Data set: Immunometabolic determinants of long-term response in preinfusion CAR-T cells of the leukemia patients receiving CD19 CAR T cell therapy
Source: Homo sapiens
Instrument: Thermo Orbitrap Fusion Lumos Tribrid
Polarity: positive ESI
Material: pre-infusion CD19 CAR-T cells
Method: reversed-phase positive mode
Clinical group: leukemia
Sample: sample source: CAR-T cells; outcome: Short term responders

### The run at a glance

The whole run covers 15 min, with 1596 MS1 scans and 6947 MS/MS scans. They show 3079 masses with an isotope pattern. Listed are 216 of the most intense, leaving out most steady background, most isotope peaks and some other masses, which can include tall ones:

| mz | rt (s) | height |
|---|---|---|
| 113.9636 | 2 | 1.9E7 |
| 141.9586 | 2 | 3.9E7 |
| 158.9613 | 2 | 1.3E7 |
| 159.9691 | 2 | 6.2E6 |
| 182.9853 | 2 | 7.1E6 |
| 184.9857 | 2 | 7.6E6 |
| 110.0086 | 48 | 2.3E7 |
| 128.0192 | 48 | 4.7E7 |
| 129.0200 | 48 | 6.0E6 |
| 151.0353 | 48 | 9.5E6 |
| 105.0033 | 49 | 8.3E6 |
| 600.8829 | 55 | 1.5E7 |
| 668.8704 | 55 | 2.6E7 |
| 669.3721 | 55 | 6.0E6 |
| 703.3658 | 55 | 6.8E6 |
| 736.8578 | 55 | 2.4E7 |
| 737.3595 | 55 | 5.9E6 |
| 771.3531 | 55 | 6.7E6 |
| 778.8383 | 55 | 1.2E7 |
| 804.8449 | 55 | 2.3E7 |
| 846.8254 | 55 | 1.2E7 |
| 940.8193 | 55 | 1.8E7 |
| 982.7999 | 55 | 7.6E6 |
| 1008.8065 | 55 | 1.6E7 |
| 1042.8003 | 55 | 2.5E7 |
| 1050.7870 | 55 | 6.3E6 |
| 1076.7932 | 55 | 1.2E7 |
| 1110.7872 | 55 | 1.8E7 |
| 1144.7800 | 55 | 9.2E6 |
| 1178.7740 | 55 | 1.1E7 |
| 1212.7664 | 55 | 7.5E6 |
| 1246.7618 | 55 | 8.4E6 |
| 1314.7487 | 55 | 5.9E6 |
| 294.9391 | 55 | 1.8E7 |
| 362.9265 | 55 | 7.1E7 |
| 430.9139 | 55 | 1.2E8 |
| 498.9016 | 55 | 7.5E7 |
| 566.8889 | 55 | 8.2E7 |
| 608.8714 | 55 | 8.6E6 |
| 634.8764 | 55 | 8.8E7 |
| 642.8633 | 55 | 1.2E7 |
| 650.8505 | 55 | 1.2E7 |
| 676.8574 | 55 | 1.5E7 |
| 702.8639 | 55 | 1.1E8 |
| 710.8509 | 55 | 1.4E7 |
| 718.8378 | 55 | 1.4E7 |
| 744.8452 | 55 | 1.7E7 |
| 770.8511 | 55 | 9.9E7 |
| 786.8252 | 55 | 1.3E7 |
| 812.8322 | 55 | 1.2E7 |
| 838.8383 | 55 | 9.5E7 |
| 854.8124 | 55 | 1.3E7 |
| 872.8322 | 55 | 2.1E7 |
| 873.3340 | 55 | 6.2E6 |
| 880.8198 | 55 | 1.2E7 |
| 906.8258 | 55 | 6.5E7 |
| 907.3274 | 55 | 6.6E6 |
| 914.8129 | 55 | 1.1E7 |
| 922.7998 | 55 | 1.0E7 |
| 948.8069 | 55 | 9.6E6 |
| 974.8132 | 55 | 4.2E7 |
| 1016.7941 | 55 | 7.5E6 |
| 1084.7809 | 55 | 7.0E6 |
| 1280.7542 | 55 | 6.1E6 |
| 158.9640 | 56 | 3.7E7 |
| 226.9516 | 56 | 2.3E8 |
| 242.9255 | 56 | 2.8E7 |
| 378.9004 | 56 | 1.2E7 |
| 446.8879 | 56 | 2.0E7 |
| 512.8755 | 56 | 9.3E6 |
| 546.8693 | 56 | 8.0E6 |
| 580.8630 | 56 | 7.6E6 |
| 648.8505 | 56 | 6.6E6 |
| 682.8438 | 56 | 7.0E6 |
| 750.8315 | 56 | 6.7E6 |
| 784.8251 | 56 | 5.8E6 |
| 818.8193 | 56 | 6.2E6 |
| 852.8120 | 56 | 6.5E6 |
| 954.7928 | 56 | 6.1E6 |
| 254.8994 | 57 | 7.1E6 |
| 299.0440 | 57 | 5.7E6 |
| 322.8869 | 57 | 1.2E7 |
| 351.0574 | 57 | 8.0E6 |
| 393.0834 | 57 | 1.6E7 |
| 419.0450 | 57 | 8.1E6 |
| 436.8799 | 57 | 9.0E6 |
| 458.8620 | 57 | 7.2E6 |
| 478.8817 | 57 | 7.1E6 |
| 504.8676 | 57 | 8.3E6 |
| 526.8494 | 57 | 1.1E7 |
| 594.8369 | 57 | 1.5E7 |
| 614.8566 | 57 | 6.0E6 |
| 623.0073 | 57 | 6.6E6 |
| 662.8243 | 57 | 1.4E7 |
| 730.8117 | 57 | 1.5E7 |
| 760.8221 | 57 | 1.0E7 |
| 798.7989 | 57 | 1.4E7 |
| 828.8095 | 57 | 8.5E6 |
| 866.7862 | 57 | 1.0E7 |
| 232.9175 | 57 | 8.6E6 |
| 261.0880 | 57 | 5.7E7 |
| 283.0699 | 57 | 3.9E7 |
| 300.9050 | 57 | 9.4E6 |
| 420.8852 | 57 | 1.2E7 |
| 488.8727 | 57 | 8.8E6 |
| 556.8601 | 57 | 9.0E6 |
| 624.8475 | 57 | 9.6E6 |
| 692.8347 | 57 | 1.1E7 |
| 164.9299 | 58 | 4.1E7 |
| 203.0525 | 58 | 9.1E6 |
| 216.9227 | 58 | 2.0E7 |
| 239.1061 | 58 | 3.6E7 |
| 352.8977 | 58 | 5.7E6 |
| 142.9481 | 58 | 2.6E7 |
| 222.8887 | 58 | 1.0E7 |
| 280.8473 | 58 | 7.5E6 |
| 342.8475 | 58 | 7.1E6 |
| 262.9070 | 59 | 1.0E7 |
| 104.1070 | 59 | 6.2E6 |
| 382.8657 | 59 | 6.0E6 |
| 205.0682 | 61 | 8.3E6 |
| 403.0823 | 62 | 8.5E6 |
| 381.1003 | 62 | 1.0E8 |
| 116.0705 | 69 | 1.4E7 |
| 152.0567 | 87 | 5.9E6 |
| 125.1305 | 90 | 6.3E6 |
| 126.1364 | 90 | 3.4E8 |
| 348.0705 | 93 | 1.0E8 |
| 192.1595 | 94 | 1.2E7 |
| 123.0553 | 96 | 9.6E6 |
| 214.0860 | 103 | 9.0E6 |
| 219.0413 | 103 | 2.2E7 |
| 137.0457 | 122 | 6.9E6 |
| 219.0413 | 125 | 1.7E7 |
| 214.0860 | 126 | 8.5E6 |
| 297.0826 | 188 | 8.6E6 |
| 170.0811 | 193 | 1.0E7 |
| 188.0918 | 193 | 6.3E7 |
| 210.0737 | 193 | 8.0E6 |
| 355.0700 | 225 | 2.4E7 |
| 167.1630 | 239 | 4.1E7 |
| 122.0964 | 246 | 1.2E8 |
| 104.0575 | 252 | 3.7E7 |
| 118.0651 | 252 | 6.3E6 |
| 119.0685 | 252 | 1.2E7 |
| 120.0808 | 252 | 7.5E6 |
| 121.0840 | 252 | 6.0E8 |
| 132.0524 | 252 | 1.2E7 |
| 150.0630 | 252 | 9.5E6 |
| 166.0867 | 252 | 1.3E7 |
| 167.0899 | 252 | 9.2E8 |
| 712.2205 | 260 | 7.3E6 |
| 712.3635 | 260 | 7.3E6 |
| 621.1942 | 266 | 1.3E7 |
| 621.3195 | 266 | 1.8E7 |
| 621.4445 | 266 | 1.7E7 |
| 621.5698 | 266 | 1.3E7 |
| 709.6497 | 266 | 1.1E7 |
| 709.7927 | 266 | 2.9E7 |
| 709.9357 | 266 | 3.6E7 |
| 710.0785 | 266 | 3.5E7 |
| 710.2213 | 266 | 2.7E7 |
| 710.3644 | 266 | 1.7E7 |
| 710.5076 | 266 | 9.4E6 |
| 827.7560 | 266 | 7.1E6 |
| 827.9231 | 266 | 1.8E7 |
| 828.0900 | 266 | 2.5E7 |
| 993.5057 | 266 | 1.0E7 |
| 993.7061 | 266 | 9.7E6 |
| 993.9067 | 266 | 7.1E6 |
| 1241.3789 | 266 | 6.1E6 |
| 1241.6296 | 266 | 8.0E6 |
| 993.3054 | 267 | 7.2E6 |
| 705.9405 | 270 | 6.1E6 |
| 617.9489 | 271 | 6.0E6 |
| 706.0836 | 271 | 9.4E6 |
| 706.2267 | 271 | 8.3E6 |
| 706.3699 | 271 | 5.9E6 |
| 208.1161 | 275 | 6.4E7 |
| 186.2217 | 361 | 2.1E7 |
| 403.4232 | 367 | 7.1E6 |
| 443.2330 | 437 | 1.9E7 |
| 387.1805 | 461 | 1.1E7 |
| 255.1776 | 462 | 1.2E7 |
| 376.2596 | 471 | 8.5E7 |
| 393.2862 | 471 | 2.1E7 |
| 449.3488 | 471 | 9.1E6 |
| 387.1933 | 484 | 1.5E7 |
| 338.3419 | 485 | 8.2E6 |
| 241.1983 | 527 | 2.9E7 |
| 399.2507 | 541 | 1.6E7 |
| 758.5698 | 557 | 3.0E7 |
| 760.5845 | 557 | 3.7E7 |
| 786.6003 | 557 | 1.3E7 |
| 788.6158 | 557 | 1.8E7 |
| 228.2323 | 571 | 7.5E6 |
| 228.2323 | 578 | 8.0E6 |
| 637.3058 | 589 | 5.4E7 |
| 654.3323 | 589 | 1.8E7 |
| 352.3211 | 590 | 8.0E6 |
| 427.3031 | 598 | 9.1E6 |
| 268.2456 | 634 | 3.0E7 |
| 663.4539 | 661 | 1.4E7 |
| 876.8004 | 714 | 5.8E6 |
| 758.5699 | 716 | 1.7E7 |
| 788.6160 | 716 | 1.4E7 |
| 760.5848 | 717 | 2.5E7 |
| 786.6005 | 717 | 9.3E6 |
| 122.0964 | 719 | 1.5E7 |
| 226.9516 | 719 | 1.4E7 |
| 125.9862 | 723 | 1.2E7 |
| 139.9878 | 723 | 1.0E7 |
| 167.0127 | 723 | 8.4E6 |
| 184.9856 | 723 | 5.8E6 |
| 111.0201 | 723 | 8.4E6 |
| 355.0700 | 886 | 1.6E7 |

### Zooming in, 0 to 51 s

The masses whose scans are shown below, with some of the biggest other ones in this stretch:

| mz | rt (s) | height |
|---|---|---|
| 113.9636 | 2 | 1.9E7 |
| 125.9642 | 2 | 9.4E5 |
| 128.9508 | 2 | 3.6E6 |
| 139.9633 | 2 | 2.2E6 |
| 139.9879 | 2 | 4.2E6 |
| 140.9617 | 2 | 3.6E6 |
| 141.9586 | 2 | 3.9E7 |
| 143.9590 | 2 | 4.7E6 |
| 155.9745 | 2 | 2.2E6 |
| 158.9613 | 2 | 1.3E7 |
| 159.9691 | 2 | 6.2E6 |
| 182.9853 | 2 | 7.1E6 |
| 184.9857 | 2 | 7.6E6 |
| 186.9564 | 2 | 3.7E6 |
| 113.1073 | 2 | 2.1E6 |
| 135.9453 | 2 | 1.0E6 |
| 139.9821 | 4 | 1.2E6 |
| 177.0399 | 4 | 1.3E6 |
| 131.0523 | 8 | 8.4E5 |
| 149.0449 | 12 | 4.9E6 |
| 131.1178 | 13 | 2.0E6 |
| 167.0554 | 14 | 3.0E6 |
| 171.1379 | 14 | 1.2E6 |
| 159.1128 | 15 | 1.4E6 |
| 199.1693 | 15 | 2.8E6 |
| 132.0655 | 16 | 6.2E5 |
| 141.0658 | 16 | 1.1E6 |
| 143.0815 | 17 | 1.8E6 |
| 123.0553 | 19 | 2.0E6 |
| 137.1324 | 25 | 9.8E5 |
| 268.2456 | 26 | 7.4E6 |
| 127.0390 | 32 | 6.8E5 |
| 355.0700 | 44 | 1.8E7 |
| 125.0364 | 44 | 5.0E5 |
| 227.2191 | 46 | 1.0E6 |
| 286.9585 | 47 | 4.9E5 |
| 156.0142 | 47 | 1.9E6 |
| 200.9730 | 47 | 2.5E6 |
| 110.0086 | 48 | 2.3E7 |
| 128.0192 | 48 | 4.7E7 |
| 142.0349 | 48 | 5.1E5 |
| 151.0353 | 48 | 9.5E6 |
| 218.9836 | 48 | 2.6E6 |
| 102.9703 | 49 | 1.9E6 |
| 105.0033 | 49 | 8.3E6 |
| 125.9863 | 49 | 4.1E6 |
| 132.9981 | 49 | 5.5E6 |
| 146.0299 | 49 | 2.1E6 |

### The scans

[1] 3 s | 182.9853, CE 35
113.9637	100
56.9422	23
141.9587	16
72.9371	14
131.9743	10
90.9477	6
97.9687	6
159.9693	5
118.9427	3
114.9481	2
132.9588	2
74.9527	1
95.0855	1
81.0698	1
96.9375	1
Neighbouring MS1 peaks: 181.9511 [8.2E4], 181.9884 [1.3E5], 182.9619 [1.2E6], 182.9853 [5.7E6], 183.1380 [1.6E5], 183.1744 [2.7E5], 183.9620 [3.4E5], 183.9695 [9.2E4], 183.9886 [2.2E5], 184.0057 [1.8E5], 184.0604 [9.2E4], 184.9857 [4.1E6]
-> Reads as inorganic or metal-containing ion. (p = 0.80)

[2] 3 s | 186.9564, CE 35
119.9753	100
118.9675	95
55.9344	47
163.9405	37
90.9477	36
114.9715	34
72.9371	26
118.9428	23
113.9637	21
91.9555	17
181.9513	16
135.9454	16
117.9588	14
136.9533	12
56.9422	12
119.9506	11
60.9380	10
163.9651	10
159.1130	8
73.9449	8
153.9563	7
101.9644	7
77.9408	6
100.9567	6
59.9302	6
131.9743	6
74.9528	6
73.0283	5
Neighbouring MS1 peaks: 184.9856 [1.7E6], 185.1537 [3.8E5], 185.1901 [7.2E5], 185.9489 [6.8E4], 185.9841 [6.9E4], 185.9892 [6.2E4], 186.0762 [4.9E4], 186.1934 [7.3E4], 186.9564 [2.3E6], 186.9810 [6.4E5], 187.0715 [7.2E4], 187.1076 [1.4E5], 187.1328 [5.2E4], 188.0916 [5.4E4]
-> Reads as inorganic or metal-containing ion. (p = 0.80)

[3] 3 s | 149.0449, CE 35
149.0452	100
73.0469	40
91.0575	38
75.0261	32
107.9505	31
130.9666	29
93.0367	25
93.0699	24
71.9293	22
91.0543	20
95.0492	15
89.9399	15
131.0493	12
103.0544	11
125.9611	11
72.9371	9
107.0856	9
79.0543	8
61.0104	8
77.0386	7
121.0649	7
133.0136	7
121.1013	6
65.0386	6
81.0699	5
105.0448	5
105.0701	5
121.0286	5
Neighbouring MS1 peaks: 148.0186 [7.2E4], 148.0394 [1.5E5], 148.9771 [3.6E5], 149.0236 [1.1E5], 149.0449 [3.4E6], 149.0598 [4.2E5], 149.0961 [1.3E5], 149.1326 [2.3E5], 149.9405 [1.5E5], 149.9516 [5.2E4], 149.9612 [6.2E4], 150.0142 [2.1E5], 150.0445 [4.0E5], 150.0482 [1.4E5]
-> Possibly a dimer of the ion at 75.0261. Small ions: 105.0448 C6H5N2+, 95.0492 C6H7O+, 79.0543 C6H7+.

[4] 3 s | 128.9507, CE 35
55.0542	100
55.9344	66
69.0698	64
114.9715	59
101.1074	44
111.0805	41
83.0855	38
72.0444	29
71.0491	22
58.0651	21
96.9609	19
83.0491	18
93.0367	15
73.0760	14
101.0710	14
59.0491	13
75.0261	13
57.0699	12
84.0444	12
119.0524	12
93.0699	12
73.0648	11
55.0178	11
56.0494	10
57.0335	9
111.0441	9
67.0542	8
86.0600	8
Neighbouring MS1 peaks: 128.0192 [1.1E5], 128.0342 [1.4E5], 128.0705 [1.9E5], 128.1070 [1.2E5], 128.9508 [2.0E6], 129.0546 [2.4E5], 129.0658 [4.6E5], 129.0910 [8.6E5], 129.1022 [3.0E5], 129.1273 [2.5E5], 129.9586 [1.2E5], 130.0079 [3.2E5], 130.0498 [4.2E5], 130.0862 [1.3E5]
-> Ion formula probably C2H3Cl2O2+. This spectrum alone may not be enough to confirm it. Much of the strong signal is not assigned to this ion. The spectrum may be mixed.

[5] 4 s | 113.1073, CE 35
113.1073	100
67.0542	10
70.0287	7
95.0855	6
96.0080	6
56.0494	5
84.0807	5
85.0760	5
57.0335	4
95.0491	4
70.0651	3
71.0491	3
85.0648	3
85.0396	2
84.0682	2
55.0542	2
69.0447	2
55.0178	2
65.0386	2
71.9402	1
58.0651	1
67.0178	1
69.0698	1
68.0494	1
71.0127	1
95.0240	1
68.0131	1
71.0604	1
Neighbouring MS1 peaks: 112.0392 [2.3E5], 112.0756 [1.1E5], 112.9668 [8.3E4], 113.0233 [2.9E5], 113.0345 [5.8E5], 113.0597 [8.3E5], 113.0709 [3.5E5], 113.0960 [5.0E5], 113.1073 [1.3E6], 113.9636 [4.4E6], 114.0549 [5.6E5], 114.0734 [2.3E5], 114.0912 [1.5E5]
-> Likely formula C6H12N2 ([M+H]+, ion C6H13N2+). The spectrum may be mixed.

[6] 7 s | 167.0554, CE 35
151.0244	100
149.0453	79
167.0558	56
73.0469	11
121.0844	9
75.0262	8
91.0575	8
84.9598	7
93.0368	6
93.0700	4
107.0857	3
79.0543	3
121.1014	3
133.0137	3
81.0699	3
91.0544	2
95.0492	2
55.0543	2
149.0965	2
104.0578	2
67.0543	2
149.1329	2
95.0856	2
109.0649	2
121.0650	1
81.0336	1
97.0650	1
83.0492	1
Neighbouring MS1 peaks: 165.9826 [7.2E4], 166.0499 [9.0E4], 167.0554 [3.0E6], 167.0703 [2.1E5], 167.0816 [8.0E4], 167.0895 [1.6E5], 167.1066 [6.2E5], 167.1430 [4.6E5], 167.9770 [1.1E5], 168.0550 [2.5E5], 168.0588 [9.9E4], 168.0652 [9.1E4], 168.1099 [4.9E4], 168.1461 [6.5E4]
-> Ion formula probably C5H11O6+. This spectrum alone may not be enough to confirm it. (p = 0.58).
Assigned peaks:
- m/z 149.0453 C5H9O5+
- m/z 151.0244 C4H7O6+
- m/z 167.0558 C5H11O6+ (precursor)
Ranked candidates for C5H10O6 [M+H]+:
- Xylonic acid, O=C(O)C(O)C(O)C(O)CO (0.18)
- Xylan,Birch, OC1OC(O)C(O)C(O)C1O (0.04)
- not listed (0.78)

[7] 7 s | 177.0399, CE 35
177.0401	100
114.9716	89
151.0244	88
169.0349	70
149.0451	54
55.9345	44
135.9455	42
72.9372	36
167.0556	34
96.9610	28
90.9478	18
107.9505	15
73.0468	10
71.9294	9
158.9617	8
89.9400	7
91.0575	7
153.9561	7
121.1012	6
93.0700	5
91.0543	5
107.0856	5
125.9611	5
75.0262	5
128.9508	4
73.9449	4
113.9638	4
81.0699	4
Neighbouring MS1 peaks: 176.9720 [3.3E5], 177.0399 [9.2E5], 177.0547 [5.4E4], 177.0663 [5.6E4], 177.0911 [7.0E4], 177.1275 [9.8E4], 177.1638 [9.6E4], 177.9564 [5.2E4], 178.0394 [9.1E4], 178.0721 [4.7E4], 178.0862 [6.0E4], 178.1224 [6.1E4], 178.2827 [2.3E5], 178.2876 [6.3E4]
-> Precursor loses CO to 149.0451.

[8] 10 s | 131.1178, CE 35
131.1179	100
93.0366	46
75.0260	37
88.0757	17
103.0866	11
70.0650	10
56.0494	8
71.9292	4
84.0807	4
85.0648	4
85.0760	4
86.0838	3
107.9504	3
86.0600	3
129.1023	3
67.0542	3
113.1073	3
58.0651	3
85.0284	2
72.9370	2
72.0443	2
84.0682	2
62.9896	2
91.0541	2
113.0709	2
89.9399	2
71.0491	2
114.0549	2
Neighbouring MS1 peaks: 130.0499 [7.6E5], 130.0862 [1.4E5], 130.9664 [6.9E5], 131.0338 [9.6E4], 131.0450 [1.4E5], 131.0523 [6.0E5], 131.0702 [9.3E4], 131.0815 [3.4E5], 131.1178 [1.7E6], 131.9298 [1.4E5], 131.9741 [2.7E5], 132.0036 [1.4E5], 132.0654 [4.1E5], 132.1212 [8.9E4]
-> Composition C6H15N2O+; not identified further. May be an in-source fragment. The spectrum may be mixed.

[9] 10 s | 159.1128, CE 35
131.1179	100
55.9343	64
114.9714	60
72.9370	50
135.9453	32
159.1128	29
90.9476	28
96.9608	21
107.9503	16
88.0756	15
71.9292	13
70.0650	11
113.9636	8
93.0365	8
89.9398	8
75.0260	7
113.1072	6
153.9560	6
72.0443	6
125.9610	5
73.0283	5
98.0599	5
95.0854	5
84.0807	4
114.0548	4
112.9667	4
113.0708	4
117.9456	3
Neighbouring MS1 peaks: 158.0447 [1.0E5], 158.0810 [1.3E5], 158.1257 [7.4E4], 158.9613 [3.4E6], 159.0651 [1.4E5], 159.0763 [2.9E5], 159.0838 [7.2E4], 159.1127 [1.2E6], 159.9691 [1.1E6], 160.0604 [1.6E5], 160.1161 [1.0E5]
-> Tentatively 4-(2-hydroxyethyl)piperazine-1-carbaldehyde, O=CN1CCN(CCO)CC1 or a related isomer (C7H14N2O2, [M+H]+). Much of the strong signal is not assigned to this ion. The spectrum may be mixed.

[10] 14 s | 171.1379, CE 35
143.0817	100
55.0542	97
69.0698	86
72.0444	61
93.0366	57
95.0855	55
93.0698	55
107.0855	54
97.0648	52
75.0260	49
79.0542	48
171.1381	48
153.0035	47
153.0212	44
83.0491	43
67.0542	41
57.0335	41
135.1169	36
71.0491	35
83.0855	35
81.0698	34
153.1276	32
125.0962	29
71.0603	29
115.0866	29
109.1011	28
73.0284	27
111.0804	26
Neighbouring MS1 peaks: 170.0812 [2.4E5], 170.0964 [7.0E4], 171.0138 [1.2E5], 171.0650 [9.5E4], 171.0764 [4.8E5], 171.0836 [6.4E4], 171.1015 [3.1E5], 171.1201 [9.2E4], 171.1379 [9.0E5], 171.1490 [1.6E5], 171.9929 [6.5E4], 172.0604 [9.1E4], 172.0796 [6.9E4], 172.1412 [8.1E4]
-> Composition C10H19O2+; not identified further. (p = 1.00) The spectrum may be mixed.
Assigned peaks:
- m/z 55.0542 C4H7+
- m/z 57.0335 C3H5O+
- m/z 67.0542 C5H7+
- m/z 69.0698 C5H9+
- m/z 71.0491 C4H7O+
- m/z 73.0284 C3H5O2+
- m/z 79.0542 C6H7+
- m/z 81.0698 C6H9+
- m/z 83.0491 C5H7O+
- m/z 83.0855 C6H11+
- m/z 93.0698 C7H9+
- m/z 95.0855 C7H11+
- m/z 97.0648 C6H9O+
- m/z 107.0855 C8H11+
- m/z 109.1011 C8H13+
- m/z 111.0804 C7H11O+
- m/z 125.0962 C8H13O+
- m/z 135.1169 C10H15+
- m/z 153.1276 C10H17O+
- m/z 171.1381 C10H19O2+ (precursor)

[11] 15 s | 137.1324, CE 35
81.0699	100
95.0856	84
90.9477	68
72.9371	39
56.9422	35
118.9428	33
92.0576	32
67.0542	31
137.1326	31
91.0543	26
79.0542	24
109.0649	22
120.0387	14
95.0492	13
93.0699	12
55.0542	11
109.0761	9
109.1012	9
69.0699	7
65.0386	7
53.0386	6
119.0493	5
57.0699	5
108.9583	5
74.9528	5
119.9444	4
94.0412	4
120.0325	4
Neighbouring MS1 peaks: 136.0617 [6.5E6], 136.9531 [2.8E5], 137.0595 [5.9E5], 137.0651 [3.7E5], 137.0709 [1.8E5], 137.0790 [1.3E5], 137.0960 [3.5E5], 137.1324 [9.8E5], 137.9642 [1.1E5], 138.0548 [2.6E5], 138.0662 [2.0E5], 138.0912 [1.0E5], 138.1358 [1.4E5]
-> Composition C10H17+; not identified further. The spectrum may be mixed.

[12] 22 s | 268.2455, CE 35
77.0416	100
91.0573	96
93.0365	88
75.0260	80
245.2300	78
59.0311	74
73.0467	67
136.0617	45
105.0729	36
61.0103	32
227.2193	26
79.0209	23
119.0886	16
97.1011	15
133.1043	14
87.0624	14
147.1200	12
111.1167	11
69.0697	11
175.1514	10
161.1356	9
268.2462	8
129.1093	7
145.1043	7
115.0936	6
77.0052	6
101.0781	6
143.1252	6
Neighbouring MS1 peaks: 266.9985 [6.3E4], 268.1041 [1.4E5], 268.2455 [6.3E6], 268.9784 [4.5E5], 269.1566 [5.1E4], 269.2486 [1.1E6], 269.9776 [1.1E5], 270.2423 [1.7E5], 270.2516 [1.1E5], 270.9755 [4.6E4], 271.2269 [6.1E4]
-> Not annotated.

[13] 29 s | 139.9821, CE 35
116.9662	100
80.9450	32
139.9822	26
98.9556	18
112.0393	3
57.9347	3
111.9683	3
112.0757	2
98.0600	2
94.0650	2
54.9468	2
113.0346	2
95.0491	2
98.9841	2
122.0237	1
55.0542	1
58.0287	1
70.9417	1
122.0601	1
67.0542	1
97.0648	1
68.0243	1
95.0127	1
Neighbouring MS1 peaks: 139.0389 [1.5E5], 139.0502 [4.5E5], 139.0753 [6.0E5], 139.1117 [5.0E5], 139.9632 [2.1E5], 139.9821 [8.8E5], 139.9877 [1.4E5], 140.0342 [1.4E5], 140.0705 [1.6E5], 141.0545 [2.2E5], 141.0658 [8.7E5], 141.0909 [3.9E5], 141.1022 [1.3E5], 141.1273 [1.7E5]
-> Reads as inorganic or metal-containing ion. (p = 0.80) The spectrum may be mixed.

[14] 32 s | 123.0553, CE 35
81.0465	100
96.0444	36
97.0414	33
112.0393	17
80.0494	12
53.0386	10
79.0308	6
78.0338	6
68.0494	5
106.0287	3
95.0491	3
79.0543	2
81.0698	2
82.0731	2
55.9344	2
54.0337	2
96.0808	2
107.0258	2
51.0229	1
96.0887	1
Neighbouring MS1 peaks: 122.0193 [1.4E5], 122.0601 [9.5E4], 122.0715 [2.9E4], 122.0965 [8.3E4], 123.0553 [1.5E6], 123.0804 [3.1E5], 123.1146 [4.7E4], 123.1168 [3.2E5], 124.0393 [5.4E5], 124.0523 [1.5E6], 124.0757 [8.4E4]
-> Composition C6H7N2O+; not identified further. Much of the strong signal is not assigned to this ion.

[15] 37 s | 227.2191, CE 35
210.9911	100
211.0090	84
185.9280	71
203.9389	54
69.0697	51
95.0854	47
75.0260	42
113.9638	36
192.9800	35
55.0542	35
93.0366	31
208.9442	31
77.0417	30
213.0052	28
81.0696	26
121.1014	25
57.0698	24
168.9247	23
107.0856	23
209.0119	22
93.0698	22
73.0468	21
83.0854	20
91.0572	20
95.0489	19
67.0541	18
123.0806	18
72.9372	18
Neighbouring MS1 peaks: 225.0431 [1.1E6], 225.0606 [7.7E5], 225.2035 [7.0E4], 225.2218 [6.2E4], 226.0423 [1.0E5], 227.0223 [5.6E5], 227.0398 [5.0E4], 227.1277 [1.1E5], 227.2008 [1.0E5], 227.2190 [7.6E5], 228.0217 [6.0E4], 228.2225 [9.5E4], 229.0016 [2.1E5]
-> Not annotated. The spectrum may be mixed.

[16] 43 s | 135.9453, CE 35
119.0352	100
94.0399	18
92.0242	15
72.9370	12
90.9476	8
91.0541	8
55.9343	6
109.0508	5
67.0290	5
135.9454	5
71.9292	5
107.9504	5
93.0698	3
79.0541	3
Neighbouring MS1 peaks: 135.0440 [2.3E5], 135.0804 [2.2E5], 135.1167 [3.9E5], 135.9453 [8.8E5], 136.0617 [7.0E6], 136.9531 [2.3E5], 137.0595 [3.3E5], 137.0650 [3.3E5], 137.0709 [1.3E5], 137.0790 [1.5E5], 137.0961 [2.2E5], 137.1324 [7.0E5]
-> Unassigned. The spectrum may be mixed.

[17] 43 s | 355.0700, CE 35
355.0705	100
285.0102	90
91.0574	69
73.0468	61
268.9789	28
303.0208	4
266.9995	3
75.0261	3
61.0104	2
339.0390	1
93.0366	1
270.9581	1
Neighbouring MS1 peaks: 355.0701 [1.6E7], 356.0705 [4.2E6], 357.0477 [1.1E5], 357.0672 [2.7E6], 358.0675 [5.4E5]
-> Reads as siloxane background ion. (p = 0.95)

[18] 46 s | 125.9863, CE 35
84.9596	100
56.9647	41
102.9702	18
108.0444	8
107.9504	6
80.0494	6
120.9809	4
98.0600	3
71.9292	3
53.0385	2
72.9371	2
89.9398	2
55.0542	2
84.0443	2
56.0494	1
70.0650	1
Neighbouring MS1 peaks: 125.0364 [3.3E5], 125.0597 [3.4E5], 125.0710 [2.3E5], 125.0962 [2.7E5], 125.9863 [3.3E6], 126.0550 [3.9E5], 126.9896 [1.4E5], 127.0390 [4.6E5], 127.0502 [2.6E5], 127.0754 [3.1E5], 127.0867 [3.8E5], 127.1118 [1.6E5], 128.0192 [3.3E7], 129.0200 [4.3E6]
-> Probably not a sample metabolite as such: calcium adduct ion, CaC3H4NO2+. (p = 0.65)

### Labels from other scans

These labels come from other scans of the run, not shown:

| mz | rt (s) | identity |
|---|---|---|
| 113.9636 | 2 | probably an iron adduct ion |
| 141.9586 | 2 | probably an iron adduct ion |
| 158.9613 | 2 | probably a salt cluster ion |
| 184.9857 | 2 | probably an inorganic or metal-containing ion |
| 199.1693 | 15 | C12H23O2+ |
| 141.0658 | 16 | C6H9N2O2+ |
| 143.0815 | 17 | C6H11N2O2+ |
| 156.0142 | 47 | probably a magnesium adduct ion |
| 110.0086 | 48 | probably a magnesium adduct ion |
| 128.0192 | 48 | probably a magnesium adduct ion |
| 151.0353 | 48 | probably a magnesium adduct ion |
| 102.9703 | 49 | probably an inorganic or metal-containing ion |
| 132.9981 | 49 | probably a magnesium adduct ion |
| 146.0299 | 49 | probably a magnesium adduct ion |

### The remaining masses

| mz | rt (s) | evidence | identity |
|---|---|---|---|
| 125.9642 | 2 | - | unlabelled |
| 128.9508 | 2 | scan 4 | tentatively C2H3Cl2O2+ (the spectrum may be mixed) |
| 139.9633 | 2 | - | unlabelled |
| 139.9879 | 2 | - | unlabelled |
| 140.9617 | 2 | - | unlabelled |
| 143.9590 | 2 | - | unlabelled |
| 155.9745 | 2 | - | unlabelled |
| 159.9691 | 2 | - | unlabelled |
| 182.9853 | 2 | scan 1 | probably an inorganic or metal-containing ion |
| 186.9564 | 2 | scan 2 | probably an inorganic or metal-containing ion |
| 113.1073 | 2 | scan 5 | probably C6H12N2 [M+H]+ (the spectrum may be mixed) |
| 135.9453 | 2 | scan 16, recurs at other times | unlabelled (perhaps background, or a peak's tail) |
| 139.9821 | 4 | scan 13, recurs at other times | probably an inorganic or metal-containing ion (perhaps background, or a peak's tail) |
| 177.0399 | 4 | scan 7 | unlabelled |
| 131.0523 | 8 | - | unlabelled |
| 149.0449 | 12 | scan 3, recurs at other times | unlabelled (perhaps background, or a peak's tail) |
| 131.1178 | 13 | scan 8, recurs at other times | probably C6H15N2O+ (the spectrum may be mixed) (perhaps background, or a peak's tail) |
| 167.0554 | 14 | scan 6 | tentatively C5H11O6+ |
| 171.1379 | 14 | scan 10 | C10H19O2+ (the spectrum may be mixed) |
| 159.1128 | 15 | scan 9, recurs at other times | tentatively 4-(2-hydroxyethyl)piperazine-1-carbaldehyde or an isomer, C7H14N2O2 [M+H]+ (the spectrum may be mixed), usually a lab contaminant (perhaps background, or a peak's tail) |
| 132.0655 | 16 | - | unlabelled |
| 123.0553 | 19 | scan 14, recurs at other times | probably C6H7N2O+ (the spectrum may be mixed) (perhaps background, or a peak's tail) |
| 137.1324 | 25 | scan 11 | probably C10H17+ (the spectrum may be mixed) |
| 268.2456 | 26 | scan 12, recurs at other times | unlabelled (perhaps background, or a peak's tail) |
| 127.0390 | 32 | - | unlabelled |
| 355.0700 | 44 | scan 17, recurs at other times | probably a siloxane background ion (perhaps background, or a peak's tail) |
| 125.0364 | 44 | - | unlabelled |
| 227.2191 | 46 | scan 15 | unlabelled |
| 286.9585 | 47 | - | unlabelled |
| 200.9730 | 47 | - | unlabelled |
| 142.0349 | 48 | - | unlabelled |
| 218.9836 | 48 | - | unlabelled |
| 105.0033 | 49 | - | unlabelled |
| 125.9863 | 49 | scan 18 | probably a calcium adduct ion |